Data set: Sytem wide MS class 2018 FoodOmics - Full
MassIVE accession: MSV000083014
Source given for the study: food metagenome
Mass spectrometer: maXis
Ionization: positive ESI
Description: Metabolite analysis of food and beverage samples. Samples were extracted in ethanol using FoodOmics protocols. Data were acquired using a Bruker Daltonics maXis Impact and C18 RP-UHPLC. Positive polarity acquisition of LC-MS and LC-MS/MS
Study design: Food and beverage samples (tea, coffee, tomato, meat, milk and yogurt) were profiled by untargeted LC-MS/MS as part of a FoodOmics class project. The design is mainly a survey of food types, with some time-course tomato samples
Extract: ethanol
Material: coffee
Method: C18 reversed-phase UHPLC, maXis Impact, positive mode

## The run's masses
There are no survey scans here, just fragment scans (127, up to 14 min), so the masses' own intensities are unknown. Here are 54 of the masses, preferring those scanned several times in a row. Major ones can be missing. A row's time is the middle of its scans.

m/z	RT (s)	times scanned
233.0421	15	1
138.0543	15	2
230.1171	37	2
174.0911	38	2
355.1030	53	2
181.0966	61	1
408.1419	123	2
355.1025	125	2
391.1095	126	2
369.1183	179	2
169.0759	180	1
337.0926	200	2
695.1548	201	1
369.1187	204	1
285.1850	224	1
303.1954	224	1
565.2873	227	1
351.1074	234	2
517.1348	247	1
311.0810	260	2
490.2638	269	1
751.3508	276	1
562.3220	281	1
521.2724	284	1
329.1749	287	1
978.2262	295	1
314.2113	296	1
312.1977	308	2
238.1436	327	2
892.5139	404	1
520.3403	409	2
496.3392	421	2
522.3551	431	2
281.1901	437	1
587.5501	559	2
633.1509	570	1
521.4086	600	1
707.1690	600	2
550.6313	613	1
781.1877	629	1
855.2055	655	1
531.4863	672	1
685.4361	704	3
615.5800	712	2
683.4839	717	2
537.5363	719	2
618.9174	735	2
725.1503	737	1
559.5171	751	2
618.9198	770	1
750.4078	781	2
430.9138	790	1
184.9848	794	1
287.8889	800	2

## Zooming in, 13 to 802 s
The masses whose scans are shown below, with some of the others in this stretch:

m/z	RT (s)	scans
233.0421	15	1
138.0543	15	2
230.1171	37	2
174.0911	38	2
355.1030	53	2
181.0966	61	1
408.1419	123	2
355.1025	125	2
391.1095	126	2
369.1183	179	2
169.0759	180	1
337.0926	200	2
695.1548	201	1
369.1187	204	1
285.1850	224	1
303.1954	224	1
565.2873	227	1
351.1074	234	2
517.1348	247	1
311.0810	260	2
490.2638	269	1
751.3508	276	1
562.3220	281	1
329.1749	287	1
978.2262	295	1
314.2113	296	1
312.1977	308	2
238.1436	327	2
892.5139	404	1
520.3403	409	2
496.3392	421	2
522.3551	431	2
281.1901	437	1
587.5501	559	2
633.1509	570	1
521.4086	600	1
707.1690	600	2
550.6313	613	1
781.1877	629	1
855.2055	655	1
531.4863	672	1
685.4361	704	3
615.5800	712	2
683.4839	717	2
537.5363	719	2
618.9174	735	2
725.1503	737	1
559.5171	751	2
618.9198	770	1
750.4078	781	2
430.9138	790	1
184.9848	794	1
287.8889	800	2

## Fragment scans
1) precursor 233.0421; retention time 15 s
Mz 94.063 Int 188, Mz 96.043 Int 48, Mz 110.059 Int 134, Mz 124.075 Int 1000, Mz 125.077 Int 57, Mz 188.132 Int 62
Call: Best ion formula, uncertain: C10H10NaO5+. This ion alone may not settle the call. Some main peaks are unassigned, so the spectrum may be mixed.

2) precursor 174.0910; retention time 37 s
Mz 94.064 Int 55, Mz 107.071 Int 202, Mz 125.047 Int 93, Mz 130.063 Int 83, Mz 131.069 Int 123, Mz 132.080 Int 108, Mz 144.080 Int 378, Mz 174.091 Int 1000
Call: Best ion formula, uncertain: C11H12NO+. A better scan would help confirm this. Confidence 0.85.
Assigned peaks:
  94.064 C6H8N+
  132.080 C9H10N+
  144.080 C10H10N+
  174.091 C11H12NO+ precursor

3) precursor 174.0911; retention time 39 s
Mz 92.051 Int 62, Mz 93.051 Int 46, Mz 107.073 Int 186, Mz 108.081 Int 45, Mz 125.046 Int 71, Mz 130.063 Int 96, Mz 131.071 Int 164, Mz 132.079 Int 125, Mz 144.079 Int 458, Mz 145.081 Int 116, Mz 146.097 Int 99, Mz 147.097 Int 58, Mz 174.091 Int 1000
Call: Best ion formula, uncertain: C11H12NO+. A better scan would help confirm this.

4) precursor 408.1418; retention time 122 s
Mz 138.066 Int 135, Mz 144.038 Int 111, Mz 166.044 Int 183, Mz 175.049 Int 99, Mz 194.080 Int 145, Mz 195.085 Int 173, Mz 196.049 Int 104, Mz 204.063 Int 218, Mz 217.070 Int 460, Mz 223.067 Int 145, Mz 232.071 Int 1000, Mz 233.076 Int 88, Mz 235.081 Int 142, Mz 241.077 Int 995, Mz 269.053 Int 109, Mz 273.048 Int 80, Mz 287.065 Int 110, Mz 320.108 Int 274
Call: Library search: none. Tentative formulas, best first: C18H22N3O8+ 0.09.

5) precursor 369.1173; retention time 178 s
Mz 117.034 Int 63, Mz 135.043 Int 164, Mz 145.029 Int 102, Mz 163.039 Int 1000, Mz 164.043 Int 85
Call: Likely formula C17H20O9 ([M+H]+, ion C17H21O9+). Confidence 0.99. Likely class: Cinnamic acids and derivatives.
Assigned peaks:
  135.043 C8H7O2+
  145.029 C9H5O2+
  163.039 C9H7O3+

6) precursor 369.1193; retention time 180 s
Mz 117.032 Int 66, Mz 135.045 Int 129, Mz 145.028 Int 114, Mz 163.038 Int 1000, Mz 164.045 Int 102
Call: Likely formula C17H20O9 ([M+H]+, ion C17H21O9+). Confidence 0.99. Likely class: Cinnamic acids and derivatives.
Assigned peaks:
  135.045 C8H7O2+
  145.028 C9H5O2+
  163.038 C9H7O3+

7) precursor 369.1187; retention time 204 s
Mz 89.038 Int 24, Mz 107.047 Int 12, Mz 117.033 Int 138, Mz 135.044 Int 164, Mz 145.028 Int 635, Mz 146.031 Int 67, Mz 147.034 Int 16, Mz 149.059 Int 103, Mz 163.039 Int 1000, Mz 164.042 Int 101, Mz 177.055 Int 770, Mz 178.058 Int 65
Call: Tentatively 3-O-Feruloylquinic acid, COc1cc(C=CC(=O)OC2CC(O)(C(=O)O)CC(O)C2O)ccc1O (C17H20O9, [M+H]+). Confidence 0.54. Likely class: Organooxygen compounds.
Chance of each structure for C17H20O9 [M+H]+:
  3-O-Feruloylquinic acid, COc1cc(C=CC(=O)OC2CC(O)(C(=O)O)CC(O)C2O)ccc1O: 54%
  COc1ccc(C=CC(=O)OC2CC(O)(C(=O)O)CC(O)C2O)cc1O: 8%
  4-Feruloylquinic acid, COc1cc(C=CC(=O)OC2C(O)CC(O)(C(=O)O)CC2O)ccc1O: 4%
  none of these: 34%
Assigned peaks:
  117.033 C8H5O+
  135.044 C8H7O2+
  145.028 C9H5O2+
  149.059 C9H9O2+
  163.039 C9H7O3+
  177.055 C10H9O3+

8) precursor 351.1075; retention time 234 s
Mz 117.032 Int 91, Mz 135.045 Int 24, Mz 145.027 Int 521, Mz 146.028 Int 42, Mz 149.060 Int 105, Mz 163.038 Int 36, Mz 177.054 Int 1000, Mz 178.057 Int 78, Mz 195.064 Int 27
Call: Composition C17H19O8+; not identified further. Confidence 1.00. Likely class: Cinnamic acids and derivatives.
Assigned peaks:
  117.032 C8H5O+
  145.027 C9H5O2+
  149.060 C9H9O2+
  177.054 C10H9O3+

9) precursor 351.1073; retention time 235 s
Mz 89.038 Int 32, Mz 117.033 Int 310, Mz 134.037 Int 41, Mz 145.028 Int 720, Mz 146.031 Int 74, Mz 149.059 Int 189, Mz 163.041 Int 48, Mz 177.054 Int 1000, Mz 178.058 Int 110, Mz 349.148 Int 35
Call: Composition C17H19O8+; not identified further. Confidence 1.00. Likely class: Cinnamic acids and derivatives.
Assigned peaks:
  117.033 C8H5O+
  145.028 C9H5O2+
  149.059 C9H9O2+
  177.054 C10H9O3+

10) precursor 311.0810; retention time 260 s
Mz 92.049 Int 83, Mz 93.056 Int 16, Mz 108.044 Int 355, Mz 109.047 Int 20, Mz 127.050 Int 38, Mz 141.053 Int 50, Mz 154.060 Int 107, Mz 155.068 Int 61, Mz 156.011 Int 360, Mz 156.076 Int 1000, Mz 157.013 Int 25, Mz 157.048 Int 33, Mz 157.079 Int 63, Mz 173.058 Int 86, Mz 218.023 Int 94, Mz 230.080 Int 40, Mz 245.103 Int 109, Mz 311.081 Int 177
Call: [M+H]+ of C12H14N4O4S, probably Sulfadimethoxine, COc1cc(NS(=O)(=O)c2ccc(N)cc2)nc(OC)n1. Confidence 0.79. Likely class: Benzene and substituted derivatives.
Chance of each structure for C12H14N4O4S [M+H]+:
  Sulfadimethoxine, COc1cc(NS(=O)(=O)c2ccc(N)cc2)nc(OC)n1: 79%
  sulphamoprine, COc1cc(OC)nc(NS(=O)(=O)c2ccc(N)cc2)n1: 9%
  Sulfadoxine, COc1ncnc(NS(=O)(=O)c2ccc(N)cc2)c1OC: 5%
  none of these: 7%
Assigned peaks:
  92.049 C6H6N+ from *c1ccc(N)cc1
  108.044 C6H6NO+
  154.060 C6H8N3O2+ from *Nc1cc(OC)nc(OC)n1
  156.011 C6H6NO2S+ from *S(=O)(=O)c1ccc(N)cc1
  156.076 C6H10N3O2+ from *Nc1cc(OC)nc(OC)n1
  218.023 C6H8N3O4S+ from *S(=O)(=O)Nc1cc(OC)nc(OC)n1
  245.103 C12H13N4O2+
  311.081 C12H15N4O4S+ precursor

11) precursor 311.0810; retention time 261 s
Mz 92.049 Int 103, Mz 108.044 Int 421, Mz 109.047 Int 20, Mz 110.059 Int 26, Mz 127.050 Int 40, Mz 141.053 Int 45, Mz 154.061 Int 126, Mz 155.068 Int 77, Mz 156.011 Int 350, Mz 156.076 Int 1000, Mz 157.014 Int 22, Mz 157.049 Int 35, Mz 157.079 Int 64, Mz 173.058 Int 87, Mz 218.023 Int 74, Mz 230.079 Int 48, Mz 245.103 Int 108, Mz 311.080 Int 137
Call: [M+H]+ of C12H14N4O4S, probably Sulfadimethoxine, COc1cc(NS(=O)(=O)c2ccc(N)cc2)nc(OC)n1. Confidence 0.79. Likely class: Benzene and substituted derivatives.
Chance of each structure for C12H14N4O4S [M+H]+:
  Sulfadimethoxine, COc1cc(NS(=O)(=O)c2ccc(N)cc2)nc(OC)n1: 79%
  sulphamoprine, COc1cc(OC)nc(NS(=O)(=O)c2ccc(N)cc2)n1: 9%
  Sulfadoxine, COc1ncnc(NS(=O)(=O)c2ccc(N)cc2)c1OC: 5%
  none of these: 7%
Assigned peaks:
  92.049 C6H6N+ from *c1ccc(N)cc1
  108.044 C6H6NO+
  127.050 C5H7N2O2+
  154.061 C6H8N3O2+ from *Nc1cc(OC)nc(OC)n1
  156.011 C6H6NO2S+ from *S(=O)(=O)c1ccc(N)cc1
  156.076 C6H10N3O2+ from *Nc1cc(OC)nc(OC)n1
  218.023 C6H8N3O4S+ from *S(=O)(=O)Nc1cc(OC)nc(OC)n1
  245.103 C12H13N4O2+
  311.080 C12H15N4O4S+ precursor

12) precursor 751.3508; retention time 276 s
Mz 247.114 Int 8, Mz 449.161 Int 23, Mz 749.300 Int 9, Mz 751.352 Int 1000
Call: Best ion formula, uncertain: C36H56NaO15+. Confidence 0.61.
Chance of each structure for C36H56O15 [M+Na]+:
  C=C1C2CCC3C4(C)CC(OC5OC(CO)C(O)C(OC6OC(CO)C(O)C(O)C6O)C5OC(=O)CC(C)C)CC(C(=O)O)C4CCC3(C2)C1O: 21%
  C=C1C2CCC3C4(C)CC(OC5OC(CO)C(OC6OC(CO)C(O)C(O)C6O)C(O)C5OC(=O)CC(C)C)CC(C(=O)O)C4CCC3(C2)C1O: 3%
  none of these: 76%
Assigned peaks:
  247.114 C9H20NaO6+
  751.352 C36H56NaO15+ precursor

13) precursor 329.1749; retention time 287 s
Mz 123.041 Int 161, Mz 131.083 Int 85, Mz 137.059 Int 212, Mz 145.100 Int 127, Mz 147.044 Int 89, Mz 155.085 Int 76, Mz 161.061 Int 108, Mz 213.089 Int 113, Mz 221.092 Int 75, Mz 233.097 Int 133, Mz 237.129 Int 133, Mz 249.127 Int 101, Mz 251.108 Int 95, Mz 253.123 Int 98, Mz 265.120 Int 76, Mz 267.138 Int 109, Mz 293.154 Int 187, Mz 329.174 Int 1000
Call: Likely formula C20H24O4 ([M+H]+, ion C20H25O4+).

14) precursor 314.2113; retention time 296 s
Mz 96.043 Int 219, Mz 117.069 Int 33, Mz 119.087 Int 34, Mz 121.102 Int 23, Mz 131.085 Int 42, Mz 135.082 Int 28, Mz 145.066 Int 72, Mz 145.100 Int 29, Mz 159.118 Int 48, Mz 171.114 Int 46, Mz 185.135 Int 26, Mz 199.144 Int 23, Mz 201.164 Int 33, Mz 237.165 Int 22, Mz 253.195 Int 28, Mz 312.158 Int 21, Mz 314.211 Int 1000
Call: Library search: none. Formula: undetermined. By mass alone: 131.085 C10H11+, 117.069 C9H9+.

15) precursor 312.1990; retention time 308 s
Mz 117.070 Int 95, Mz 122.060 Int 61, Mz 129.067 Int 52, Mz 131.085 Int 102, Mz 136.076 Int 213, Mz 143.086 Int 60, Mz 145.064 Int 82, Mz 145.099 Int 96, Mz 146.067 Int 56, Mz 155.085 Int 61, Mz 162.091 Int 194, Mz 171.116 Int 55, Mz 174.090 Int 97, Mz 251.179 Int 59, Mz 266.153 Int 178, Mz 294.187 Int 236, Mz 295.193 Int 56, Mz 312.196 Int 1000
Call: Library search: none. Tentative formulas, best first: C17H30NO2S+ 0.42. Losses from the precursor: H2O to 294.187. By mass alone: 136.076 C8H10NO+, 122.060 C7H8NO+. Possible markers: 136.076 (tyrosine immonium).

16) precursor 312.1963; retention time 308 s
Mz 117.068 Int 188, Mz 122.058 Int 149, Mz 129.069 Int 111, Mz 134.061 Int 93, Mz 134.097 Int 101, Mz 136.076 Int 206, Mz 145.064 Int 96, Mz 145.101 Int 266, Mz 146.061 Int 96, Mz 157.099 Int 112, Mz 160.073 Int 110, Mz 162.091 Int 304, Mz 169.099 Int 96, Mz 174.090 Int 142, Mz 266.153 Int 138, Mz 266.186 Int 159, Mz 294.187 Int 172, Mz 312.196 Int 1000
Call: Best ion formula, uncertain: C20H26NO2+.

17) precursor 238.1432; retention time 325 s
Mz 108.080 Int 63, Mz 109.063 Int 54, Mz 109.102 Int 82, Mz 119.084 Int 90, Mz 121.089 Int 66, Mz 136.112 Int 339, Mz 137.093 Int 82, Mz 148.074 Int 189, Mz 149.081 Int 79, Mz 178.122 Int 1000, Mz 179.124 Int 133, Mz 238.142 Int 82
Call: Likely formula C13H19NO3 ([M+H]+, ion C13H20NO3+). Confidence 0.85.
Assigned peaks:
  108.080 C7H10N+
  136.112 C9H14N+
  148.074 C9H10NO+
  178.122 C11H16NO+
  238.142 C13H20NO3+ precursor

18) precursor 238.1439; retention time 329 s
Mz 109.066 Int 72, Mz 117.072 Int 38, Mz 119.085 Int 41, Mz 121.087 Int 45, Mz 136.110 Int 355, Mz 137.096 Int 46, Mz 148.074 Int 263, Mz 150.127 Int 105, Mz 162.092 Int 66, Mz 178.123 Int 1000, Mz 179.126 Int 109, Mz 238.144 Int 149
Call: Likely formula C13H19NO3 ([M+H]+, ion C13H20NO3+). A better scan would help confirm this. Confidence 0.82.
Assigned peaks:
  119.085 C9H11+
  137.096 C9H13O+
  150.127 C10H16N+
  178.123 C11H16NO+
  238.144 C13H20NO3+ precursor

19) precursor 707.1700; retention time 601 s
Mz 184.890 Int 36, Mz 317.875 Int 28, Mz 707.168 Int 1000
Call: Likely siloxane background ion. A better scan would help confirm this. Confidence 0.93.

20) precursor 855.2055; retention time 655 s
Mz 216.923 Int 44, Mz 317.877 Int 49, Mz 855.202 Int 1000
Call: Likely siloxane background ion. A better scan would help confirm this. Confidence 0.93.

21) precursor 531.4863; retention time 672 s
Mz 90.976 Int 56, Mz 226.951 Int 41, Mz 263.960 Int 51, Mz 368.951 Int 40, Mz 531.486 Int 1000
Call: Composition C32H64N2NaO2+; not identified further. This ion alone may not settle the call.

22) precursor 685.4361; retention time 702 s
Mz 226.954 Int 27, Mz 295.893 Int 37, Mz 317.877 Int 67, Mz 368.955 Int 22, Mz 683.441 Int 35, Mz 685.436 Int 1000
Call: Composition C42H63NaO4P+; not identified further. This ion alone may not settle the call.

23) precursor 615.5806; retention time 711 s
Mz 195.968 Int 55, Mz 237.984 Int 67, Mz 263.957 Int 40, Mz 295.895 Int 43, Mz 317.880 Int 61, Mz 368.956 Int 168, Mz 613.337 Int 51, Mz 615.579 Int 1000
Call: Likely inorganic or metal-containing ion. A better scan would help confirm this. Confidence 0.78.

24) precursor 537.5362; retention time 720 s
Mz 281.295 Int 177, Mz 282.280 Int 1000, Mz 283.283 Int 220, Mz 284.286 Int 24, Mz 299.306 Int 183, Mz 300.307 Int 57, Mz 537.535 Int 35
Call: Tentatively N-[2-(hexadecanoylamino)ethyl]hexadecanamide, CCCCCCCCCCCCCCCC(=O)NCCNC(=O)CCCCCCCCCCCCCCC or a related isomer (C34H68N2O2, [M+H]+). Confidence 0.68. Likely class: Fatty Acyls.
Assigned peaks:
  281.295 C18H37N2+
  282.280 C18H36NO+
  299.306 C18H39N2O+
  537.535 C34H69N2O2+ precursor

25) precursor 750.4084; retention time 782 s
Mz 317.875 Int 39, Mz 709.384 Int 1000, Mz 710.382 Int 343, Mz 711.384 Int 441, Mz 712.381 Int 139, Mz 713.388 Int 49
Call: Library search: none. Formula: undetermined.

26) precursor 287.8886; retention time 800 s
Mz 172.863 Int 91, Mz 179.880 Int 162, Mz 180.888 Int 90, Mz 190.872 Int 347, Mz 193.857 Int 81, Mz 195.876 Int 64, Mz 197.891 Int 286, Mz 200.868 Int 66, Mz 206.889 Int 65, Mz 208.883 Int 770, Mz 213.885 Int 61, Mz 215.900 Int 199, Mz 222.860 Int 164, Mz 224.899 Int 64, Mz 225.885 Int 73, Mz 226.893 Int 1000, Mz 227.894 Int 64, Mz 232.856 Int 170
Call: Likely inorganic or metal-containing ion. Confidence 0.80.

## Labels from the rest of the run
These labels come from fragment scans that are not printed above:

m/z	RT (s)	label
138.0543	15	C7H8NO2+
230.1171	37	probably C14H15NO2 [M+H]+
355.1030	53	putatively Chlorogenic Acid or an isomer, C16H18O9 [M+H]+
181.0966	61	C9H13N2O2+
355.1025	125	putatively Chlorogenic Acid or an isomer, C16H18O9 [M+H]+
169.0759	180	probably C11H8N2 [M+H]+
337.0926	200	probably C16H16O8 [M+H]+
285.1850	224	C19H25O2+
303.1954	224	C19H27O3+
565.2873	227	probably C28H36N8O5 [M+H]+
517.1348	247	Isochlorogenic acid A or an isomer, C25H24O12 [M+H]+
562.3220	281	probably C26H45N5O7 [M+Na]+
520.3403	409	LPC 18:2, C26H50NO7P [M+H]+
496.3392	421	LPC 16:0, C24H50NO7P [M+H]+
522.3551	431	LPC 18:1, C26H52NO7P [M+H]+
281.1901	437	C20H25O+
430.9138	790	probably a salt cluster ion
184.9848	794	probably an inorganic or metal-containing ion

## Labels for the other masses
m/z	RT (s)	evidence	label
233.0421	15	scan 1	tentatively C10H10NaO5+ (the spectrum may be mixed)
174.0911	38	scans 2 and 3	tentatively C11H12NO+
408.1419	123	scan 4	unassigned
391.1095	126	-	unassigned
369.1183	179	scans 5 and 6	probably C17H20O9 [M+H]+
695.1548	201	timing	probably [2M+Na]+ of the molecule that gives 337.0926 (C16H16O8)
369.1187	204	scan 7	tentatively 3-O-Feruloylquinic acid, C17H20O9 [M+H]+
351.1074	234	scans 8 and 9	C17H19O8+
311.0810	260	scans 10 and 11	likely Sulfadimethoxine, C12H14N4O4S [M+H]+, often an added standard
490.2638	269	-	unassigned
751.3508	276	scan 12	tentatively C36H56NaO15+
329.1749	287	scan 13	probably C20H24O4 [M+H]+
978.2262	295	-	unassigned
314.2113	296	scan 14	unassigned
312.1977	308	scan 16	tentatively C20H26NO2+
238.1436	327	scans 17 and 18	probably C13H19NO3 [M+H]+
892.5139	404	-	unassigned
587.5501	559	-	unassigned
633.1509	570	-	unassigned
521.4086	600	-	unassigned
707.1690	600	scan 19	probably a siloxane background ion
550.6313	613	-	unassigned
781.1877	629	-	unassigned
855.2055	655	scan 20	probably a siloxane background ion
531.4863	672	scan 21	probably C32H64N2NaO2+
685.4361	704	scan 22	probably C42H63NaO4P+
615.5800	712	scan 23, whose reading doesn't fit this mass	unassigned
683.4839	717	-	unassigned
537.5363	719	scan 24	tentatively N-[2-(hexadecanoylamino)ethyl]hexadecanamide or an isomer, C34H68N2O2 [M+H]+, usually a lab contaminant
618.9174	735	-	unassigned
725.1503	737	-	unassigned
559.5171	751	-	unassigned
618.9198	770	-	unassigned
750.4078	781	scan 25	unassigned
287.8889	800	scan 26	probably an inorganic or metal-containing ion

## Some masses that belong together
- At 200 s, 2 masses probably come from one molecule, C16H16O8: 337.0926 [M+H]+ and 695.1548 [2M+Na]+.